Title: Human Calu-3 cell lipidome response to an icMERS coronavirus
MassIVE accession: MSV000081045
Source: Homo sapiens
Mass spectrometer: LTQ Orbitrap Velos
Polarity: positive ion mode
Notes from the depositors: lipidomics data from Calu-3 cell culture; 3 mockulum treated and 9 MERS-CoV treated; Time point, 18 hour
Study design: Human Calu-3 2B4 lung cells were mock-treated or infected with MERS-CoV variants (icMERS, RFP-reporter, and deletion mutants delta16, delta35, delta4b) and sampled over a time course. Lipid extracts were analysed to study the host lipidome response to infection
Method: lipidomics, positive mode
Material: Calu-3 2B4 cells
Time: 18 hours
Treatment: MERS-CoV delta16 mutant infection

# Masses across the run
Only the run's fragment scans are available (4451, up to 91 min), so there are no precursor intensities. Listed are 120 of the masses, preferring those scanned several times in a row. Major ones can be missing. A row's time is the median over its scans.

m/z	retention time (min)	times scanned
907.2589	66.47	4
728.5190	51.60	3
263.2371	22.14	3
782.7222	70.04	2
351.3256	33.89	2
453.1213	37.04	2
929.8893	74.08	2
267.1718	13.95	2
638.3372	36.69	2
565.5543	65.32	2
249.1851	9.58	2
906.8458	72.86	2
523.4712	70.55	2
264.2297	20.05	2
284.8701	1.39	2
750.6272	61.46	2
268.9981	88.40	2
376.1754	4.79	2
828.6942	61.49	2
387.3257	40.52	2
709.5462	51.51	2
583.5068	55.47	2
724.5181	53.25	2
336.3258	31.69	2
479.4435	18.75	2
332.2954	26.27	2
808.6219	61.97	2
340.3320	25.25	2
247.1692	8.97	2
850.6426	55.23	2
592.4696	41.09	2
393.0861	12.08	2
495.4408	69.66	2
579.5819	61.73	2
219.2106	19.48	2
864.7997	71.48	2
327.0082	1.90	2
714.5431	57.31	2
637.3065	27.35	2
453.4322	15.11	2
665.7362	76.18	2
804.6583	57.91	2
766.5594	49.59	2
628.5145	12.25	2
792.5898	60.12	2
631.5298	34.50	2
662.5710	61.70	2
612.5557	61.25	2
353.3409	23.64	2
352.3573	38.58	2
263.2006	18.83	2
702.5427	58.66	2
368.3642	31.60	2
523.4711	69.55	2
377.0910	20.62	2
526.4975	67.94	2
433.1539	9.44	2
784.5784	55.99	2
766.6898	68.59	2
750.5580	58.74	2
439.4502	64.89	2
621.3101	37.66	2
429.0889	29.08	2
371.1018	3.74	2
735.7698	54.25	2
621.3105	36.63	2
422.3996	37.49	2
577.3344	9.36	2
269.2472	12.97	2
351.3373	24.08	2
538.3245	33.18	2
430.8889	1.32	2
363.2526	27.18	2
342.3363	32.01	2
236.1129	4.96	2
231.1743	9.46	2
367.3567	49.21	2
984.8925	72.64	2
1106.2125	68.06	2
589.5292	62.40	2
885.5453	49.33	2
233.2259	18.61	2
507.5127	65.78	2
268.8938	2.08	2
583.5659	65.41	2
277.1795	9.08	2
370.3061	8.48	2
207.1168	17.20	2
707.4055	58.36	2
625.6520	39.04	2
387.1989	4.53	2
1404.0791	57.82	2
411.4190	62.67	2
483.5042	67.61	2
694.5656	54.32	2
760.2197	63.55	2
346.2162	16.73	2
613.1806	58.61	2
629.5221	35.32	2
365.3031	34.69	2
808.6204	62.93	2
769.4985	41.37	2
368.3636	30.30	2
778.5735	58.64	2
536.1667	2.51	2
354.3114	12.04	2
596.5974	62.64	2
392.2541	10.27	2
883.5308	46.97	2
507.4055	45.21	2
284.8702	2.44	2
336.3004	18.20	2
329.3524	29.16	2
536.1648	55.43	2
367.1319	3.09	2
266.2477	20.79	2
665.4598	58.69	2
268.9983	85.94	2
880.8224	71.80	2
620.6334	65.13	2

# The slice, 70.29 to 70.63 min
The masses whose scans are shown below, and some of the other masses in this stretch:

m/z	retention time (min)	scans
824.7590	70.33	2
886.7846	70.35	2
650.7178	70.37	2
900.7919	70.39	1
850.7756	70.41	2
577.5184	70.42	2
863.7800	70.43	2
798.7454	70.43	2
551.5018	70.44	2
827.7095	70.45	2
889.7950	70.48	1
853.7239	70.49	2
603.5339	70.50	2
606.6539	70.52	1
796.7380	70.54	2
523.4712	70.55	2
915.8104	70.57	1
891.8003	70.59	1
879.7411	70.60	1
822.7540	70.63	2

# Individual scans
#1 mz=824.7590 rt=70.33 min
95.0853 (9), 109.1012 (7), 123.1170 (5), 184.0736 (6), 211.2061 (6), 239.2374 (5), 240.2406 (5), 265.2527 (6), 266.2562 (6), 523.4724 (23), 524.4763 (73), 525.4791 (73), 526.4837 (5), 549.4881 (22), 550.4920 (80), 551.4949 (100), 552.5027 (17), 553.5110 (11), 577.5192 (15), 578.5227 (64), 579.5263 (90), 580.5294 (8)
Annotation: Low-mass fragments fit 123.1170 C9H15+, 109.1012 C8H13+, 95.0853 C7H11+. No confident formula. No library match.

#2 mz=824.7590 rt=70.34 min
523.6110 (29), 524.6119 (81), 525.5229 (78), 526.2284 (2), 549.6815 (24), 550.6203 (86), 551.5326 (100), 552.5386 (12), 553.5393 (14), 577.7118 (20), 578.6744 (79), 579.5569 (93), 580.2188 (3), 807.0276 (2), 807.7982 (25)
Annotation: Tentative composition C51H100NO6+. What was isolated is the M+2 isotope of that ion.

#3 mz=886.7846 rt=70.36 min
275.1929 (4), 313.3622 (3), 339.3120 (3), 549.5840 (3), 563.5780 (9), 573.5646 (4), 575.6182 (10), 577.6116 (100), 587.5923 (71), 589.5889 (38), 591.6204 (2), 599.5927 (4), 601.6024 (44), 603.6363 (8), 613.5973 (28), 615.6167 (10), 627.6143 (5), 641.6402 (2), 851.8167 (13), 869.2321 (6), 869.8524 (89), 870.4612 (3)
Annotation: Tentative composition C56H104NO6+.

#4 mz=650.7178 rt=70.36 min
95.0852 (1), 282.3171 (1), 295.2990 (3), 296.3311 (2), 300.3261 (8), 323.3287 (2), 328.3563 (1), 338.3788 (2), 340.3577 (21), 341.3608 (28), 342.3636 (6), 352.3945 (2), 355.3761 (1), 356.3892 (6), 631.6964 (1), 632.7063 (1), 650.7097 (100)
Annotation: Reads as inorganic or metal-containing ion. A better scan would help confirm this. Confidence 0.78.

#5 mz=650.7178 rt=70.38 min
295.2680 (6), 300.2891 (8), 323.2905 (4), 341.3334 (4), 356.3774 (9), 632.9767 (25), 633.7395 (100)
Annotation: Reads as inorganic or metal-containing ion. A better scan would help confirm this. Confidence 0.78.

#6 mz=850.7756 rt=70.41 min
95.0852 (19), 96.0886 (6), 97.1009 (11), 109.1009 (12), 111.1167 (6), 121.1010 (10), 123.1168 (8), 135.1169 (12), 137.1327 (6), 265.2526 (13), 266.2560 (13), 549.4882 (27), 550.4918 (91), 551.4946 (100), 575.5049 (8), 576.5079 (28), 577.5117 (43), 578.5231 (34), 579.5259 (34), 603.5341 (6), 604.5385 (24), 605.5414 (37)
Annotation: Tentative composition C53H102NO6+. What was isolated is the M+2 isotope of that ion.

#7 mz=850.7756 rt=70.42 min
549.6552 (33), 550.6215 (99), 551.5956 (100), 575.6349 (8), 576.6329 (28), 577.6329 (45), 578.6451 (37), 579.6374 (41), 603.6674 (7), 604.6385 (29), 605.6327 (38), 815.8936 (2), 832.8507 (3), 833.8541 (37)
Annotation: Tentative composition C53H102NO6+. What was isolated is the M+2 isotope of that ion.

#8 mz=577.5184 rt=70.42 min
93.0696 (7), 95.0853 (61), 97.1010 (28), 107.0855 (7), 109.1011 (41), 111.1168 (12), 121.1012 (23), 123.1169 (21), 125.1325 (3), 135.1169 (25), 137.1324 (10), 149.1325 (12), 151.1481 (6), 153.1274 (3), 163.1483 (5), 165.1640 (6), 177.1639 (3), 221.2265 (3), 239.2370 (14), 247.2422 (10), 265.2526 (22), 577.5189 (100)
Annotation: Composition C37H69O4+; not identified further. Confidence 1.00. Class: Glycerolipids.
Peak formulas, by exact mass: 577.5189 C37H69O4+ precursor | 265.2526 C18H33O+ | 247.2422 C18H31+ | 239.2370 C16H31O+ | 221.2265 C16H29+ | 177.1639 C13H21+ | 165.1640 C12H21+ | 163.1483 C12H19+ | 153.1274 C10H17O+ | 151.1481 C11H19+ | 149.1325 C11H17+ | 137.1324 C10H17+ | 135.1169 C10H15+ | 125.1325 C9H17+ | 123.1169 C9H15+ | 121.1012 C9H13+ | 111.1168 C8H15+ | 109.1011 C8H13+ | 107.0855 C8H11+ | 97.1010 C7H13+ | 95.0853 C7H11+ | 93.0696 C7H9+

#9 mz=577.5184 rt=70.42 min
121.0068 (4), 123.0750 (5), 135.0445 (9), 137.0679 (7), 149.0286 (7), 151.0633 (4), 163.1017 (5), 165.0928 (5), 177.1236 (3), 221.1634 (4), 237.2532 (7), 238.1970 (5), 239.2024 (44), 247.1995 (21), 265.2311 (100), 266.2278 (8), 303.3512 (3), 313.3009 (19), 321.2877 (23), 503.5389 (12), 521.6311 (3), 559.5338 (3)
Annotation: Composition C37H69O4+; not identified further. A better scan would help confirm this.

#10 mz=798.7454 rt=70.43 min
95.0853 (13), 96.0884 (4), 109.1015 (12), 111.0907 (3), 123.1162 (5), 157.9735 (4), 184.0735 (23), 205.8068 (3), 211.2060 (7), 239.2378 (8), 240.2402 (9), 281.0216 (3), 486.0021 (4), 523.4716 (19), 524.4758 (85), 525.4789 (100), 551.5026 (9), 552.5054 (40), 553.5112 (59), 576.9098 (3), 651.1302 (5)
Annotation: Tentative composition C49H98NO6+. What was isolated is the M+2 isotope of that ion.

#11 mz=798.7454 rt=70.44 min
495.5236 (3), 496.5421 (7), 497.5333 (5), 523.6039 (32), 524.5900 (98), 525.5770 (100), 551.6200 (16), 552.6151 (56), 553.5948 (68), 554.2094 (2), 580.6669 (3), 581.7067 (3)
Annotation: Tentative composition C49H98NO6+. What was isolated is the M+2 isotope of that ion.

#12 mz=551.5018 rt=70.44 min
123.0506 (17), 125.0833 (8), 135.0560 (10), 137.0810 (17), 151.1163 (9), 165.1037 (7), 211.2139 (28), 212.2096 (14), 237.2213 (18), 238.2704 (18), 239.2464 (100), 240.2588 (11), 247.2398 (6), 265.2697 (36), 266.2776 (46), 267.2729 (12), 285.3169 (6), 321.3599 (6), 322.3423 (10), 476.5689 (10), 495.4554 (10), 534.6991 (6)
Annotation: Tentative composition C35H67O4+. A better scan would help confirm this.

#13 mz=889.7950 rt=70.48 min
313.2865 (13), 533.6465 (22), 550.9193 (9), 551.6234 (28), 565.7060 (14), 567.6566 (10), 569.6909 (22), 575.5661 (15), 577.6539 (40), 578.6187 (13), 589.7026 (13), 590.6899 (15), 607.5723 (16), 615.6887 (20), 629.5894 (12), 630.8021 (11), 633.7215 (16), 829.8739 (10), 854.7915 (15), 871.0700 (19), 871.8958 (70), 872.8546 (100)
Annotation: Tentative composition C55H105N2O6+. This ion alone may not settle the call.

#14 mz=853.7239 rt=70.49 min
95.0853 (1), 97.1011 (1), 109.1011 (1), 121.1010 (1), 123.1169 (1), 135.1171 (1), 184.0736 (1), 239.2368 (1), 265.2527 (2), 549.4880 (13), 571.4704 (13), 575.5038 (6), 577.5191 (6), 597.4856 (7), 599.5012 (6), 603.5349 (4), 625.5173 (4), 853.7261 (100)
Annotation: Likely formula C53H98O6 ([M+Na]+, ion C53H98NaO6+). Confidence 0.96. Class: Glycerolipids.
Peak formulas, by exact mass: 853.7261 C53H98NaO6+ precursor | 625.5173 C39H70NaO4+ | 597.4856 C37H66NaO4+ | 265.2527 C18H33O+ | 135.1171 C10H15+ | 123.1169 C9H15+ | 121.1010 C9H13+ | 109.1011 C8H13+ | 97.1011 C7H13+ | 95.0853 C7H11+

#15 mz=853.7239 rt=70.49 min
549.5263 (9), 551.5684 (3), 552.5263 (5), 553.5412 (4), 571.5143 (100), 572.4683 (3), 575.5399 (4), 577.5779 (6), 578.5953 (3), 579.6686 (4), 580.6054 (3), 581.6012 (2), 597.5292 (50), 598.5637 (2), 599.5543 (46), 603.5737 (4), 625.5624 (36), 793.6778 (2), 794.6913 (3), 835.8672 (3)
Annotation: Composition C53H98NaO6+; not identified further. A better scan would help confirm this.

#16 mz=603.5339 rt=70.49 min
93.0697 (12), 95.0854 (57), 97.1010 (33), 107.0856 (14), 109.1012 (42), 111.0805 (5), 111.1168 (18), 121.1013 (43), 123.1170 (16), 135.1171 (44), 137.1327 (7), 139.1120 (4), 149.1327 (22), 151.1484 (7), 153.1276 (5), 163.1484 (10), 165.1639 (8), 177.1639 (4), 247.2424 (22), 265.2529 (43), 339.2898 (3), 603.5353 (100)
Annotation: Composition C39H71O4+; not identified further. Confidence 1.00.
Peak formulas, by exact mass: 603.5353 C39H71O4+ precursor | 339.2898 C21H39O3+ | 265.2529 C18H33O+ | 247.2424 C18H31+ | 177.1639 C13H21+ | 165.1639 C12H21+ | 163.1484 C12H19+ | 153.1276 C10H17O+ | 151.1484 C11H19+ | 149.1327 C11H17+ | 139.1120 C9H15O+ | 137.1327 C10H17+ | 135.1171 C10H15+ | 123.1170 C9H15+ | 121.1013 C9H13+ | 111.1168 C8H15+ | 111.0805 C7H11O+ | 109.1012 C8H13+ | 107.0856 C8H11+ | 97.1010 C7H13+ | 95.0854 C7H11+ | 93.0697 C7H9+

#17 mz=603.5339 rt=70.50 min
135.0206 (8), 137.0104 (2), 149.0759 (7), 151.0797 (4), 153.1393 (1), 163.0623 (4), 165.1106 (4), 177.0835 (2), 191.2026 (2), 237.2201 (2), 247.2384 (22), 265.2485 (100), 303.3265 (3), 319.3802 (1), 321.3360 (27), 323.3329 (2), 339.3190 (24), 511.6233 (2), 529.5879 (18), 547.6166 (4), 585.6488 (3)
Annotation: Composition C39H71O4+; not identified further. A better scan would help confirm this.

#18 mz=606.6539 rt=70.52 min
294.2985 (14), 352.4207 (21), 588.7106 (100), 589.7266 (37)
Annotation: Reads as inorganic or metal-containing ion. Confidence 0.65.

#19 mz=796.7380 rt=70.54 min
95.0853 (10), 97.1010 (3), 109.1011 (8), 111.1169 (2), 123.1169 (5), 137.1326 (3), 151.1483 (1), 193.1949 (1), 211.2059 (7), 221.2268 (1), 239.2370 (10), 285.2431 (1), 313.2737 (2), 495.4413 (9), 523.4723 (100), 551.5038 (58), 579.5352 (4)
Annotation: [M+NH4]+ of TG 46:0, C49H94O6 (rule-based lipid annotation). Only the total of carbons and double bonds is known.
Peak formulas, by exact mass: 579.5352 C37H71O4+ | 551.5038 C35H67O4+ | 523.4723 C33H63O4+ | 495.4413 C31H59O4+ | 239.2370 C16H31O+ | 211.2059 C14H27O+ | 123.1169 C9H15+ | 109.1011 C8H13+ | 95.0853 C7H11+

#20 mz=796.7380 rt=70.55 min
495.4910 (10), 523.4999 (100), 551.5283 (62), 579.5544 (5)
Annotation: Tentative composition C49H98NO6+.

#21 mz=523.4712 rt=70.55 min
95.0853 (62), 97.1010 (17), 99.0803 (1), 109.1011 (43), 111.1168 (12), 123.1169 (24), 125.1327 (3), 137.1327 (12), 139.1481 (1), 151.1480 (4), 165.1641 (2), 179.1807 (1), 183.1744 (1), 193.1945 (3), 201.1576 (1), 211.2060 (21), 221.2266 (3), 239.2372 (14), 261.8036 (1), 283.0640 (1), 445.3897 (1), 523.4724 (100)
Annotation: Composition C33H63O4+; not identified further. Confidence 0.96. Class: Glycerolipids.
Peak formulas, by exact mass: 523.4724 C33H63O4+ precursor | 239.2372 C16H31O+ | 221.2266 C16H29+ | 211.2060 C14H27O+ | 193.1945 C14H25+ | 151.1480 C11H19+ | 137.1327 C10H17+ | 125.1327 C9H17+ | 123.1169 C9H15+ | 111.1168 C8H15+ | 109.1011 C8H13+ | 97.1010 C7H13+ | 95.0853 C7H11+

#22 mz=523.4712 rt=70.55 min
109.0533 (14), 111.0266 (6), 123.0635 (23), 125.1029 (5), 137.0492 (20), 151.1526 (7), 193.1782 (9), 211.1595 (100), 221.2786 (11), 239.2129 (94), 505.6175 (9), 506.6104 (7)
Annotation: Composition C33H63O4+; not identified further. A better scan would help confirm this.

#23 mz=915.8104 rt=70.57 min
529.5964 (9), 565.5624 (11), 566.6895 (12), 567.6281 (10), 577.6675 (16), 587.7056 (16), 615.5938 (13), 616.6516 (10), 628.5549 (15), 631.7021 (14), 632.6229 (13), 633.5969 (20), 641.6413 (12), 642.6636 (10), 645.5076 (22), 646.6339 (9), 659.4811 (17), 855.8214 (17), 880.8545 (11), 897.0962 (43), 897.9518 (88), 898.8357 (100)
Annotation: Tentative composition C57H107N2O6+. This ion alone may not settle the call.

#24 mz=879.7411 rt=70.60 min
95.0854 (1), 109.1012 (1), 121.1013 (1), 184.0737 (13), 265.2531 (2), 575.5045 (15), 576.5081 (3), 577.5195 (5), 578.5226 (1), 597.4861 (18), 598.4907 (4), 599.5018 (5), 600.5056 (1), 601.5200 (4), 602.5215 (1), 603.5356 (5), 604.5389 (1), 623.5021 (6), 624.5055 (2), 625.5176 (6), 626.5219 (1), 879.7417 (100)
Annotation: Low-mass fragments fit 109.1012 C8H13+, 95.0854 C7H11+. No confident formula. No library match. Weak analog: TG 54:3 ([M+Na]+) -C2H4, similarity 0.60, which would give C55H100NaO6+.

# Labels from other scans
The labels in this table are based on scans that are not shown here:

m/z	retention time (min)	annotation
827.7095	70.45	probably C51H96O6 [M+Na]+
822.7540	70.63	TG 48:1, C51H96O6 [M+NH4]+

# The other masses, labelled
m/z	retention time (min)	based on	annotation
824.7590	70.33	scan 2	perhaps an isotope peak of C51H100NO6+
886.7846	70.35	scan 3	tentatively C56H104NO6+
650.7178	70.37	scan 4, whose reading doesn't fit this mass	unknown
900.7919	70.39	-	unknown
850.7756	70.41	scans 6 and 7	perhaps an isotope peak of C53H102NO6+
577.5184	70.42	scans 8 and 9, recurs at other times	C37H69O4+ (perhaps background, or a peak's tail)
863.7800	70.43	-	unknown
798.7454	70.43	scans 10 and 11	perhaps an isotope peak of C49H98NO6+
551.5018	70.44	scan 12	tentatively C35H67O4+
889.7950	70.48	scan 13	tentatively C55H105N2O6+
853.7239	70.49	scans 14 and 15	probably C53H98O6 [M+Na]+
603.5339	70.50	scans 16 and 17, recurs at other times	C39H71O4+ (perhaps background, or a peak's tail)
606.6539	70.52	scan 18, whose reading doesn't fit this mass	unknown
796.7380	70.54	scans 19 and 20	TG 46:0, C49H94O6 [M+NH4]+
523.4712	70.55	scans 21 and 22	C33H63O4+
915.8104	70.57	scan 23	tentatively C57H107N2O6+
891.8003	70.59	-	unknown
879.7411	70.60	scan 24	unknown